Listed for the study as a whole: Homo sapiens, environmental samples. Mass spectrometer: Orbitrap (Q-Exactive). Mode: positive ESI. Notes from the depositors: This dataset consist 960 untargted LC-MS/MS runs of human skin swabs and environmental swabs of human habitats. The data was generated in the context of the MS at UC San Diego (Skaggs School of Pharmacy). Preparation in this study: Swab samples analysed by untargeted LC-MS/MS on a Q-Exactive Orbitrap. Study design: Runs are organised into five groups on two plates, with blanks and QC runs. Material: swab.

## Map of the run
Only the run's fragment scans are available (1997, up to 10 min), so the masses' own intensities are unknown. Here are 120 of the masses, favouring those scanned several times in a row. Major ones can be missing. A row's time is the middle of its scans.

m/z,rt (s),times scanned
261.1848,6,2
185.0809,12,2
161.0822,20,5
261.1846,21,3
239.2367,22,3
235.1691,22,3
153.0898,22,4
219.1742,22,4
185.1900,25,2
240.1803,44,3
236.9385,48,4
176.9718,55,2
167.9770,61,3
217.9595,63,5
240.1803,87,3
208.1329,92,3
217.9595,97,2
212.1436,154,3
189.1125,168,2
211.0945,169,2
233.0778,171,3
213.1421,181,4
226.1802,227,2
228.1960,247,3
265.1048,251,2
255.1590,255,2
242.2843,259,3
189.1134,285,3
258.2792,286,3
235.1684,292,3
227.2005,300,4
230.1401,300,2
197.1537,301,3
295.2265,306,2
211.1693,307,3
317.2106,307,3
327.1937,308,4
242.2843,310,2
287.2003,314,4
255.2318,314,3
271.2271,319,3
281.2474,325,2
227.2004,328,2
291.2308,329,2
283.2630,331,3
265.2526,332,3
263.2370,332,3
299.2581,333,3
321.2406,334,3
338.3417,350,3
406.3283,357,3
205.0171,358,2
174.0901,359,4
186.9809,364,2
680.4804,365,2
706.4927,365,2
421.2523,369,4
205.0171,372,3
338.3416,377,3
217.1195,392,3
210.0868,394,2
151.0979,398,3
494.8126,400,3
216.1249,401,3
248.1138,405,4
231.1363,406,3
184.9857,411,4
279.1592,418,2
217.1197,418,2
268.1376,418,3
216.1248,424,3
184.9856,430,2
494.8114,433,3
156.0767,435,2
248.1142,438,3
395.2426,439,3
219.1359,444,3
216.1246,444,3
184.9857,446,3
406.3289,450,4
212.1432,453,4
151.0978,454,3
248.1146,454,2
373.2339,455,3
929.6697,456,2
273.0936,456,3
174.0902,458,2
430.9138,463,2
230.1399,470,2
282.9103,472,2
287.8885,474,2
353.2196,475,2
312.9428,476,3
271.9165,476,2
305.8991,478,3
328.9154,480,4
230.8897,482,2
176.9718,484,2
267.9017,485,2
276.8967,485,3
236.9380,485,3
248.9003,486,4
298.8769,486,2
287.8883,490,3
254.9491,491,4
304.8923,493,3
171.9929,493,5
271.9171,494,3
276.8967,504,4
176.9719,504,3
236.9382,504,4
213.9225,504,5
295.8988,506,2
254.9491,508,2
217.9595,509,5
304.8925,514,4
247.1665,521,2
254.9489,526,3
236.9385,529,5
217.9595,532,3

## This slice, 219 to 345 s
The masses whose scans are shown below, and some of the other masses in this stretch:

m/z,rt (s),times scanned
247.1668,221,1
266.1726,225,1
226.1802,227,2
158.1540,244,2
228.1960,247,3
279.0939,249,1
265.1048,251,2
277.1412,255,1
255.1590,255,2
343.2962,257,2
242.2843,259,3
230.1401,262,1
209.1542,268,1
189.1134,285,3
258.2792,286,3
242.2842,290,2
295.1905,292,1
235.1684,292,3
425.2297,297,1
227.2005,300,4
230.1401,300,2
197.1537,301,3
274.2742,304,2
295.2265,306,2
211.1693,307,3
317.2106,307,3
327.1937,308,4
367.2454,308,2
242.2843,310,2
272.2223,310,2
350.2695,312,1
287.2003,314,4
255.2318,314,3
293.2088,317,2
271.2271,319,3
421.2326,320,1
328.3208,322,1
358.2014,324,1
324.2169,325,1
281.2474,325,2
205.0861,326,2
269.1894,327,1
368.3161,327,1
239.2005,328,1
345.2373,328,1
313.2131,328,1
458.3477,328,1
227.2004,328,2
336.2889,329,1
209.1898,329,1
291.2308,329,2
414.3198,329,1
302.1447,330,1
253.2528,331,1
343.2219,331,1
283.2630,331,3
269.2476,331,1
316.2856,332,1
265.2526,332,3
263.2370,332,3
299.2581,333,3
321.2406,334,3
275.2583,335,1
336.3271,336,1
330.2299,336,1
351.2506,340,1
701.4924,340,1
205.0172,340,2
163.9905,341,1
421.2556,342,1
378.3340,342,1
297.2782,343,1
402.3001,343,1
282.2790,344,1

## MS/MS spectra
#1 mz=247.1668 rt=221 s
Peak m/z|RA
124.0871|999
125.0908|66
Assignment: Ion formula C12H19N6+; adduct and structure open. A better scan would help confirm this. Confidence 0.95.
Assigned peaks:
  124.0871 C6H10N3+ (loss of C6H9N3)

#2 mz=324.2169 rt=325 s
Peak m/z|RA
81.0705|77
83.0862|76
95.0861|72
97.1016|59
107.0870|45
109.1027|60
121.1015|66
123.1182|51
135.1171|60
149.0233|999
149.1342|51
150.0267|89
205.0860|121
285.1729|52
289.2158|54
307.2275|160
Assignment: Ion C18H30NO4+, likely [M+NH4]+ of C18H26O4; structure open. Confidence 0.98. Likely class: Benzene and substituted derivatives.
Structure candidates for C18H26O4 [M+NH4]+, most likely first:
  0.11 1-O-butyl 2-O-hexyl benzene-1,2-dicarboxylate, CCCCCCOC(=O)c1ccccc1C(=O)OCCCC
  0.89 not listed
Assigned peaks:
  149.0233 C8H5O3+
  135.1171 C10H15+ (loss of C8H15NO4)
  123.1182 C9H15+
  121.1015 C9H13+
  97.1016 C7H13+
  95.0861 C7H11+
  83.0862 C6H11+
  81.0705 C6H9+

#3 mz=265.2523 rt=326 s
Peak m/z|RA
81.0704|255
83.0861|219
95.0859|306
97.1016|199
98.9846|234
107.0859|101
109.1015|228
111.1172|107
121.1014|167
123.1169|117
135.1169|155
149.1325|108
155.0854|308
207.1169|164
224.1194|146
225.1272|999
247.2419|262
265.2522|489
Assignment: Ion formula C18H33O+; adduct and structure open. Confidence 1.00.
Assigned peaks:
  265.2522 C18H33O+ precursor
  247.2419 C18H31+ (loss of H2O)
  149.1325 C11H17+ (loss of C7H16O)
  135.1169 C10H15+ (loss of C8H18O)
  123.1169 C9H15+ (loss of C9H18O)
  121.1014 C9H13+ (loss of C9H20O)
  111.1172 C8H15+ (loss of C10H18O)
  109.1015 C8H13+ (loss of C10H20O)
  107.0859 C8H11+ (loss of C10H22O)
  97.1016 C7H13+ (loss of C11H20O)
  95.0859 C7H11+ (loss of C11H22O)
  83.0861 C6H11+ (loss of C12H22O)
  81.0704 C6H9+ (loss of C12H24O)

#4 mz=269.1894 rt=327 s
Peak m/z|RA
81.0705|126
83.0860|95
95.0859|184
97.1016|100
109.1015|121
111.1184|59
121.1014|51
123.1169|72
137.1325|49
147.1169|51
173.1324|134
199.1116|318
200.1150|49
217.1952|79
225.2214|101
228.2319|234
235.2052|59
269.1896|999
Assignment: Best ion formula, uncertain: C19H25O+. A better scan would help confirm this. Confidence 0.72.
Assigned peaks:
  269.1896 C19H25O+ precursor
  199.1116 C14H15O+ (loss of C5H10)
  173.1324 C13H17+ (loss of C6H8O)
  147.1169 C11H15+ (loss of C8H10O)
  137.1325 C10H17+ (loss of C9H8O)
  123.1169 C9H15+ (loss of C10H10O)
  121.1014 C9H13+ (loss of C10H12O)
  109.1015 C8H13+ (loss of C11H12O)
  97.1016 C7H13+ (loss of C12H12O)
  95.0859 C7H11+ (loss of C12H14O)
  83.0860 C6H11+ (loss of C13H14O)
  81.0705 C6H9+ (loss of C13H16O)

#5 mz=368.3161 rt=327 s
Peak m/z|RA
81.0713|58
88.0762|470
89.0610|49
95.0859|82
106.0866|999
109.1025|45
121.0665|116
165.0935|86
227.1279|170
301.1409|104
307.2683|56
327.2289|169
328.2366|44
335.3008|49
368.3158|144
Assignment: Best ion formula, uncertain: C22H42NO3+. This spectrum alone may not be enough to confirm it. Confidence 0.51.
Assigned peaks:
  368.3158 C22H42NO3+ precursor
  109.1025 C8H13+
  106.0866 C4H12NO2+
  95.0859 C7H11+
  88.0762 C4H10NO+

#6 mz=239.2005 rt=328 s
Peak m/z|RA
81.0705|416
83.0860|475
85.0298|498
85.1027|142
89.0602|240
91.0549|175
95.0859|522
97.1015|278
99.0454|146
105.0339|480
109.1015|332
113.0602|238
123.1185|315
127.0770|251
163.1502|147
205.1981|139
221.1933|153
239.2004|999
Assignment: Ion formula C15H27O2+; adduct and structure open.

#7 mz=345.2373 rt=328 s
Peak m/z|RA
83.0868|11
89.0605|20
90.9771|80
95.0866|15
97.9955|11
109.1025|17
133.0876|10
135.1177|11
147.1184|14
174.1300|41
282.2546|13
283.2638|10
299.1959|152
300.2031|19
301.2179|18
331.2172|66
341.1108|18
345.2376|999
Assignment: Losses from the precursor: C2H6O to 299.1959. Fragments with one fitting formula: 135.1177 C10H15+, 95.0866 C7H11+, 89.0605 C4H9O2+.

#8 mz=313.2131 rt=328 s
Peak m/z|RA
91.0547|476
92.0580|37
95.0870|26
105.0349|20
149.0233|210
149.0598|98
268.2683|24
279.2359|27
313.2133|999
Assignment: Ion C19H30NaO2+, likely [M+Na]+ of C19H30O2; structure open. This ion alone may not settle the call. Confidence 0.78.
Assigned peaks:
  313.2133 C19H30NaO2+ precursor
  149.0598 C9H9O2+ (loss of C10H21Na)
  91.0547 C7H7+

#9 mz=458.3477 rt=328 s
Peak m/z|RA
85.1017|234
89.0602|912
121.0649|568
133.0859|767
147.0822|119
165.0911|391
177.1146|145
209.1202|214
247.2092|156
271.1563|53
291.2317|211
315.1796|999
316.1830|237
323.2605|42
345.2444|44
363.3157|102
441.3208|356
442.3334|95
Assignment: Ion formula C25H48NO6+; adduct and structure open. Confidence 1.00. Likely class: Benzene and substituted derivatives.
Assigned peaks:
  441.3208 C25H45O6+ (loss of NH3)
  363.3157 C23H41NO2+•
  345.2444 C22H33O3+
  323.2605 C20H35O3+ (loss of C5H13NO3)
  209.1202 C15H15N+•
  165.0911 C10H13O2+
  121.0649 C8H9O+
  85.1017 C6H13+

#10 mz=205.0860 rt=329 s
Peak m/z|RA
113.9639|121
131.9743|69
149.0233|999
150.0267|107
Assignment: Ion formula C12H13O3+; adduct and structure open. A better scan would help confirm this. Confidence 0.97.
Assigned peaks:
  149.0233 C8H5O3+ (loss of C4H8)

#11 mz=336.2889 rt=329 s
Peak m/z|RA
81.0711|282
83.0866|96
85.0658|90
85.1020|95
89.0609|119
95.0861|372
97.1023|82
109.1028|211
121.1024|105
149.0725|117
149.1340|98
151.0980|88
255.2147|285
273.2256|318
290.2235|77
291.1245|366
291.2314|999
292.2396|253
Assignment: Losses from the precursor: C2H7N to 291.2314. Fragments with one fitting formula: 121.1024 C9H13+, 95.0861 C7H11+, 85.1020 C6H13+, 85.0658 C5H9O+.

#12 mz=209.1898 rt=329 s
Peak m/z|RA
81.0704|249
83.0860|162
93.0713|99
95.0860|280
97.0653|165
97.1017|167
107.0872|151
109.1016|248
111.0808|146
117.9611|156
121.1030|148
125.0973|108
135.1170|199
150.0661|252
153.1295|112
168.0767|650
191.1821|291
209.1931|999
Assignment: Fragments with one fitting formula: 135.1170 C10H15+, 111.0808 C7H11O+, 109.1016 C8H13+, 97.1017 C7H13+, 97.0653 C6H9O+, 95.0860 C7H11+, 83.0860 C6H11+, 81.0704 C6H9+.

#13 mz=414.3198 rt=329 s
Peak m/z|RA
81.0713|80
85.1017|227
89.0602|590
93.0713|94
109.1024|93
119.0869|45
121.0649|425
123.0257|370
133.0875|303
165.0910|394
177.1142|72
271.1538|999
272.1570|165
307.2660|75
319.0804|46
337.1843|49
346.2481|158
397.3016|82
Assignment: Best ion formula, uncertain: C23H44NO5+. A better scan would help confirm this. Confidence 0.80.
Assigned peaks:
  271.1538 C14H23O5+ (loss of C9H21N)
  165.0910 C10H13O2+
  121.0649 C8H9O+
  119.0869 C9H11+
  109.1024 C8H13+
  85.1017 C6H13+

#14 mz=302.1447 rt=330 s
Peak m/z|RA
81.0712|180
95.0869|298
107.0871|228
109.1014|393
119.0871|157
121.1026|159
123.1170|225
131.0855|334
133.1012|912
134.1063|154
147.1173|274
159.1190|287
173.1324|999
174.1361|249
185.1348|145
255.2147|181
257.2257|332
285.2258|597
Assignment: Unassigned.

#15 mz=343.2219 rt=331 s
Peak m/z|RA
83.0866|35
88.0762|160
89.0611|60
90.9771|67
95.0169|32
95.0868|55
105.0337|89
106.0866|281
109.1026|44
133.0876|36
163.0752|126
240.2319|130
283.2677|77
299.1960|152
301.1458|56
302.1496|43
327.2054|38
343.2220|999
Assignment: Best ion formula, uncertain: C17H31N2O5+. A better scan would help confirm this. Confidence 0.71.
Assigned peaks:
  343.2220 C17H31N2O5+ precursor
  327.2054 C17H29NO5+•
  240.2319 C15H30NO+ (loss of C2HNO4)
  163.0752 C10H11O2+
  106.0866 C4H12NO2+
  105.0337 C7H5O+
  95.0868 C7H11+
  88.0762 C4H10NO+
  83.0866 C6H11+

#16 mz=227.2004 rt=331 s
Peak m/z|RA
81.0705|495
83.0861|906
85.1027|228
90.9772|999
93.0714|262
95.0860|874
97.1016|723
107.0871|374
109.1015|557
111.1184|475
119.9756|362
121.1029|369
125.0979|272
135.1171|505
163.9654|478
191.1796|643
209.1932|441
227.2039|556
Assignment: Losses from the precursor: 2 H2O to 191.1796. Fragments with one fitting formula: 109.1015 C8H13+, 97.1016 C7H13+, 95.0860 C7H11+, 83.0861 C6H11+, 81.0705 C6H9+.

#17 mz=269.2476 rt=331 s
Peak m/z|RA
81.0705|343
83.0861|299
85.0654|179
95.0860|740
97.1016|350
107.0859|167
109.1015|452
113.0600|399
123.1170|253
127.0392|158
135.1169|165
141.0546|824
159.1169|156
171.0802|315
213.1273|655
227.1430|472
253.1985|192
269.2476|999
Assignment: Ion formula C17H33O2+; adduct and structure open. Confidence 0.99.
Assigned peaks:
  269.2476 C17H33O2+ precursor
  135.1169 C10H15+
  123.1170 C9H15+ (loss of C8H18O2)
  113.0600 C6H9O2+ (loss of C11H24)
  109.1015 C8H13+ (loss of C9H20O2)
  107.0859 C8H11+
  97.1016 C7H13+ (loss of C10H20O2)
  95.0860 C7H11+ (loss of C10H22O2)
  85.0654 C5H9O+ (loss of C12H24O)
  83.0861 C6H11+ (loss of C11H22O2)
  81.0705 C6H9+ (loss of C11H24O2)

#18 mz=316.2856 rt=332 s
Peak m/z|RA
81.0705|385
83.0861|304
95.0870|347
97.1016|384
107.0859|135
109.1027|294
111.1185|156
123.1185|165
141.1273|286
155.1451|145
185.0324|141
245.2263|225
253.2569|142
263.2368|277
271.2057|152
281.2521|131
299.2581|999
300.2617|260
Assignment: Ion formula C18H38NO3+; adduct and structure open. A better scan would help confirm this. Confidence 0.94.
Assigned peaks:
  299.2581 C18H35O3+ (loss of NH3)
  263.2368 C18H31O+ (loss of 2 H2O + NH3)
  245.2263 C18H29+
  141.1273 C9H17O+ (loss of C9H21NO2)
  107.0859 C8H11+
  97.1016 C7H13+
  83.0861 C6H11+
  81.0705 C6H9+

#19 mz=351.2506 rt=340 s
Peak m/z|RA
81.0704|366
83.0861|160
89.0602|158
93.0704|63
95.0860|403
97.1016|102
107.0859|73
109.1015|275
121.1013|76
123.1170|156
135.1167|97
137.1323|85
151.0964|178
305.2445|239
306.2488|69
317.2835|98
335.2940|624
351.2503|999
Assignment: Ion C19H36NaO4+, likely [M+Na]+ of C19H36O4; structure open. Confidence 0.84.
Assigned peaks:
  351.2503 C19H36NaO4+ precursor
  151.0964 C6H15O4+
  137.1323 C10H17+
  135.1167 C10H15+
  123.1170 C9H15+
  121.1013 C9H13+
  109.1015 C8H13+
  107.0859 C8H11+
  97.1016 C7H13+
  95.0860 C7H11+
  93.0704 C7H9+
  83.0861 C6H11+
  81.0704 C6H9+

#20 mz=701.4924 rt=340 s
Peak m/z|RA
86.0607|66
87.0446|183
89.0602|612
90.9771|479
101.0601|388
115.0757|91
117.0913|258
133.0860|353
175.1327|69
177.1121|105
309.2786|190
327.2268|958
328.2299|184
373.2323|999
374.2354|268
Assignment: Fragments with one fitting formula: 117.0913 C6H13O2+, 115.0757 C6H11O2+, 101.0601 C5H9O2+, 89.0602 C4H9O2+, 87.0446 C4H7O2+, 86.0607 C4H8NO+. Commonly read as 89.0602 (polyethylene glycol unit), though other structures fit.

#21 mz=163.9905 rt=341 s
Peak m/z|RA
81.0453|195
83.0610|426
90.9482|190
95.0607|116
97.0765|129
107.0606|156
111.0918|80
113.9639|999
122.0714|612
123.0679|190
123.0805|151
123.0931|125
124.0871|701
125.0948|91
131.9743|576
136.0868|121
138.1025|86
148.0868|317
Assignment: No confident match or formula.

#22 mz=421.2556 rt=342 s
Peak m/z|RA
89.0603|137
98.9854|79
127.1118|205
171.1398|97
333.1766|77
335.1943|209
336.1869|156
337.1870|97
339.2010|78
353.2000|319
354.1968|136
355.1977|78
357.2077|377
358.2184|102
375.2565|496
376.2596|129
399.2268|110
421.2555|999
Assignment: Best ion formula, uncertain: C22H38NaO6+. This ion alone may not settle the call. Some main peaks are unassigned, so the spectrum may be mixed.

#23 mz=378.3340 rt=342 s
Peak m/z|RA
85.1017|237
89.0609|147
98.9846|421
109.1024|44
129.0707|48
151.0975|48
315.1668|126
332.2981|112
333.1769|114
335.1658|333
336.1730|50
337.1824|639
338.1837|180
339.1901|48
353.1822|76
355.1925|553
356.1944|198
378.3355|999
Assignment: Ion formula C22H45NNaO2+; adduct and structure open. This ion alone may not settle the call. Some main peaks are unassigned, so the spectrum may be mixed.

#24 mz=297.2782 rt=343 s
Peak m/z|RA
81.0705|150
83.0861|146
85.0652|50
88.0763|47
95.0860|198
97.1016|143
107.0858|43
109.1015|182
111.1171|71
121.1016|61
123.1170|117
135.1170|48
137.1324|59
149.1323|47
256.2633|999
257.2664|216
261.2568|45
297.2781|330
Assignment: Ion C19H37O2+, likely [M+H]+ of C19H36O2; structure open.

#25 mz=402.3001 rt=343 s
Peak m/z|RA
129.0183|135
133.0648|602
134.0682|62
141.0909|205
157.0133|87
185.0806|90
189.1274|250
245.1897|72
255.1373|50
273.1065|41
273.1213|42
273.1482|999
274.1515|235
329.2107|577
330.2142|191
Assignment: Tentative formulas, best first: C25H40NO3+, score 0.86. If right, neutral C25H39NO3, [M+H]+. Assuming C25H40NO3+: fragment formulas: 329.2107 C21H29O3+, 273.1482 C17H21O3+, 245.1897 C17H25O+, 189.1274 C13H17O+, 141.0909 C8H13O2+, 133.0648 C9H9O+.

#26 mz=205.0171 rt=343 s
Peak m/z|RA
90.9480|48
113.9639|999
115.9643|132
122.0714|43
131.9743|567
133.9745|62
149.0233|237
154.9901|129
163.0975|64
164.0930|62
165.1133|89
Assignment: Probably not a sample metabolite as such: iron adduct ion, FeC7H9N4+. Confidence 0.77.

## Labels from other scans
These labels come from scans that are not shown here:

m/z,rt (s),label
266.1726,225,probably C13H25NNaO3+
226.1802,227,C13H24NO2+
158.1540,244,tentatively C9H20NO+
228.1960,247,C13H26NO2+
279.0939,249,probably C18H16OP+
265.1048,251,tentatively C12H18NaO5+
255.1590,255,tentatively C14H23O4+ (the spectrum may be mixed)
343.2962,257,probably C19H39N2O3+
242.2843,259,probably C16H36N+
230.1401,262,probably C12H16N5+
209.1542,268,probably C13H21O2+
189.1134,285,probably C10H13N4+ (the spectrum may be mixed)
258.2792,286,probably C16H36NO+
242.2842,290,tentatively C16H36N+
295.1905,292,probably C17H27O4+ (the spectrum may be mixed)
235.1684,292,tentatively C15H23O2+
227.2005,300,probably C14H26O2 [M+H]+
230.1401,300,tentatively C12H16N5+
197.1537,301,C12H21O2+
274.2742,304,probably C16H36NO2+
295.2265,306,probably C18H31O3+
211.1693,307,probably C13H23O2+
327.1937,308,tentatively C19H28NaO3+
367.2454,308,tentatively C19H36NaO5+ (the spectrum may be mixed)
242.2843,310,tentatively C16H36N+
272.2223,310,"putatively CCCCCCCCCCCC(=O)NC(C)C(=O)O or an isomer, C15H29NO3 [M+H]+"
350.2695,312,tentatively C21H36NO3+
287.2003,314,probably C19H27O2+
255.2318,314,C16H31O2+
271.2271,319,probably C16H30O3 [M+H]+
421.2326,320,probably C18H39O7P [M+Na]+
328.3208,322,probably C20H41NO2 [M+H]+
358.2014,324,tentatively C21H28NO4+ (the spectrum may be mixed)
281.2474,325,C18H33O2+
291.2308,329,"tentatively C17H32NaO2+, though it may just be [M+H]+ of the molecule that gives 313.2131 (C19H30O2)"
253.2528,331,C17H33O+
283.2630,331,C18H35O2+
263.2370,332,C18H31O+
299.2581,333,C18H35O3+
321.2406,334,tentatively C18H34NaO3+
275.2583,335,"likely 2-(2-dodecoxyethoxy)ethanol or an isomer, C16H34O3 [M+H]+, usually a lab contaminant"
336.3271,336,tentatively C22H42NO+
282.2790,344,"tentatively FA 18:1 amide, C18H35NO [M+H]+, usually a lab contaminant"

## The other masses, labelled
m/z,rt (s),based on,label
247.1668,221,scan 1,probably C12H19N6+
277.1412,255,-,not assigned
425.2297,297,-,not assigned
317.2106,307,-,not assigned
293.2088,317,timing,probably [M+Na]+ of the molecule that gives 271.2271 (C16H30O3)
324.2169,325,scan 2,probably C18H26O4 [M+NH4]+
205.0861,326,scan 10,probably C12H13O3+
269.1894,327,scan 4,tentatively C19H25O+
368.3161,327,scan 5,tentatively C22H42NO3+
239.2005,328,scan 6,probably C15H27O2+
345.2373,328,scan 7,not assigned
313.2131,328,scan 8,probably C19H30O2 [M+Na]+
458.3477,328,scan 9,C25H48NO6+
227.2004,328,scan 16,not assigned
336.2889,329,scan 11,not assigned
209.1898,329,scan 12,not assigned
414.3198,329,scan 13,tentatively C23H44NO5+
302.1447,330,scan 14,not assigned
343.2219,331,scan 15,tentatively C17H31N2O5+
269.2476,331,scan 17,C17H33O2+
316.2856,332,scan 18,probably C18H38NO3+
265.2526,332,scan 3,C18H33O+
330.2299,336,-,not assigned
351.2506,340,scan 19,probably C19H36O4 [M+Na]+
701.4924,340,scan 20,not assigned
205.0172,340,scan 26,probably an iron adduct ion
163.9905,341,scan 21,not assigned
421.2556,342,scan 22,tentatively C22H38NaO6+ (the spectrum may be mixed)
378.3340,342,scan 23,probably C22H45NNaO2+ (the spectrum may be mixed)
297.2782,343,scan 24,probably C19H36O2 [M+H]+
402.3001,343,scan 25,not assigned

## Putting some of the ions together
- At 319 s, 2 masses probably come from one molecule, C16H30O3: 271.2271 [M+H]+ and 293.2088 [M+Na]+.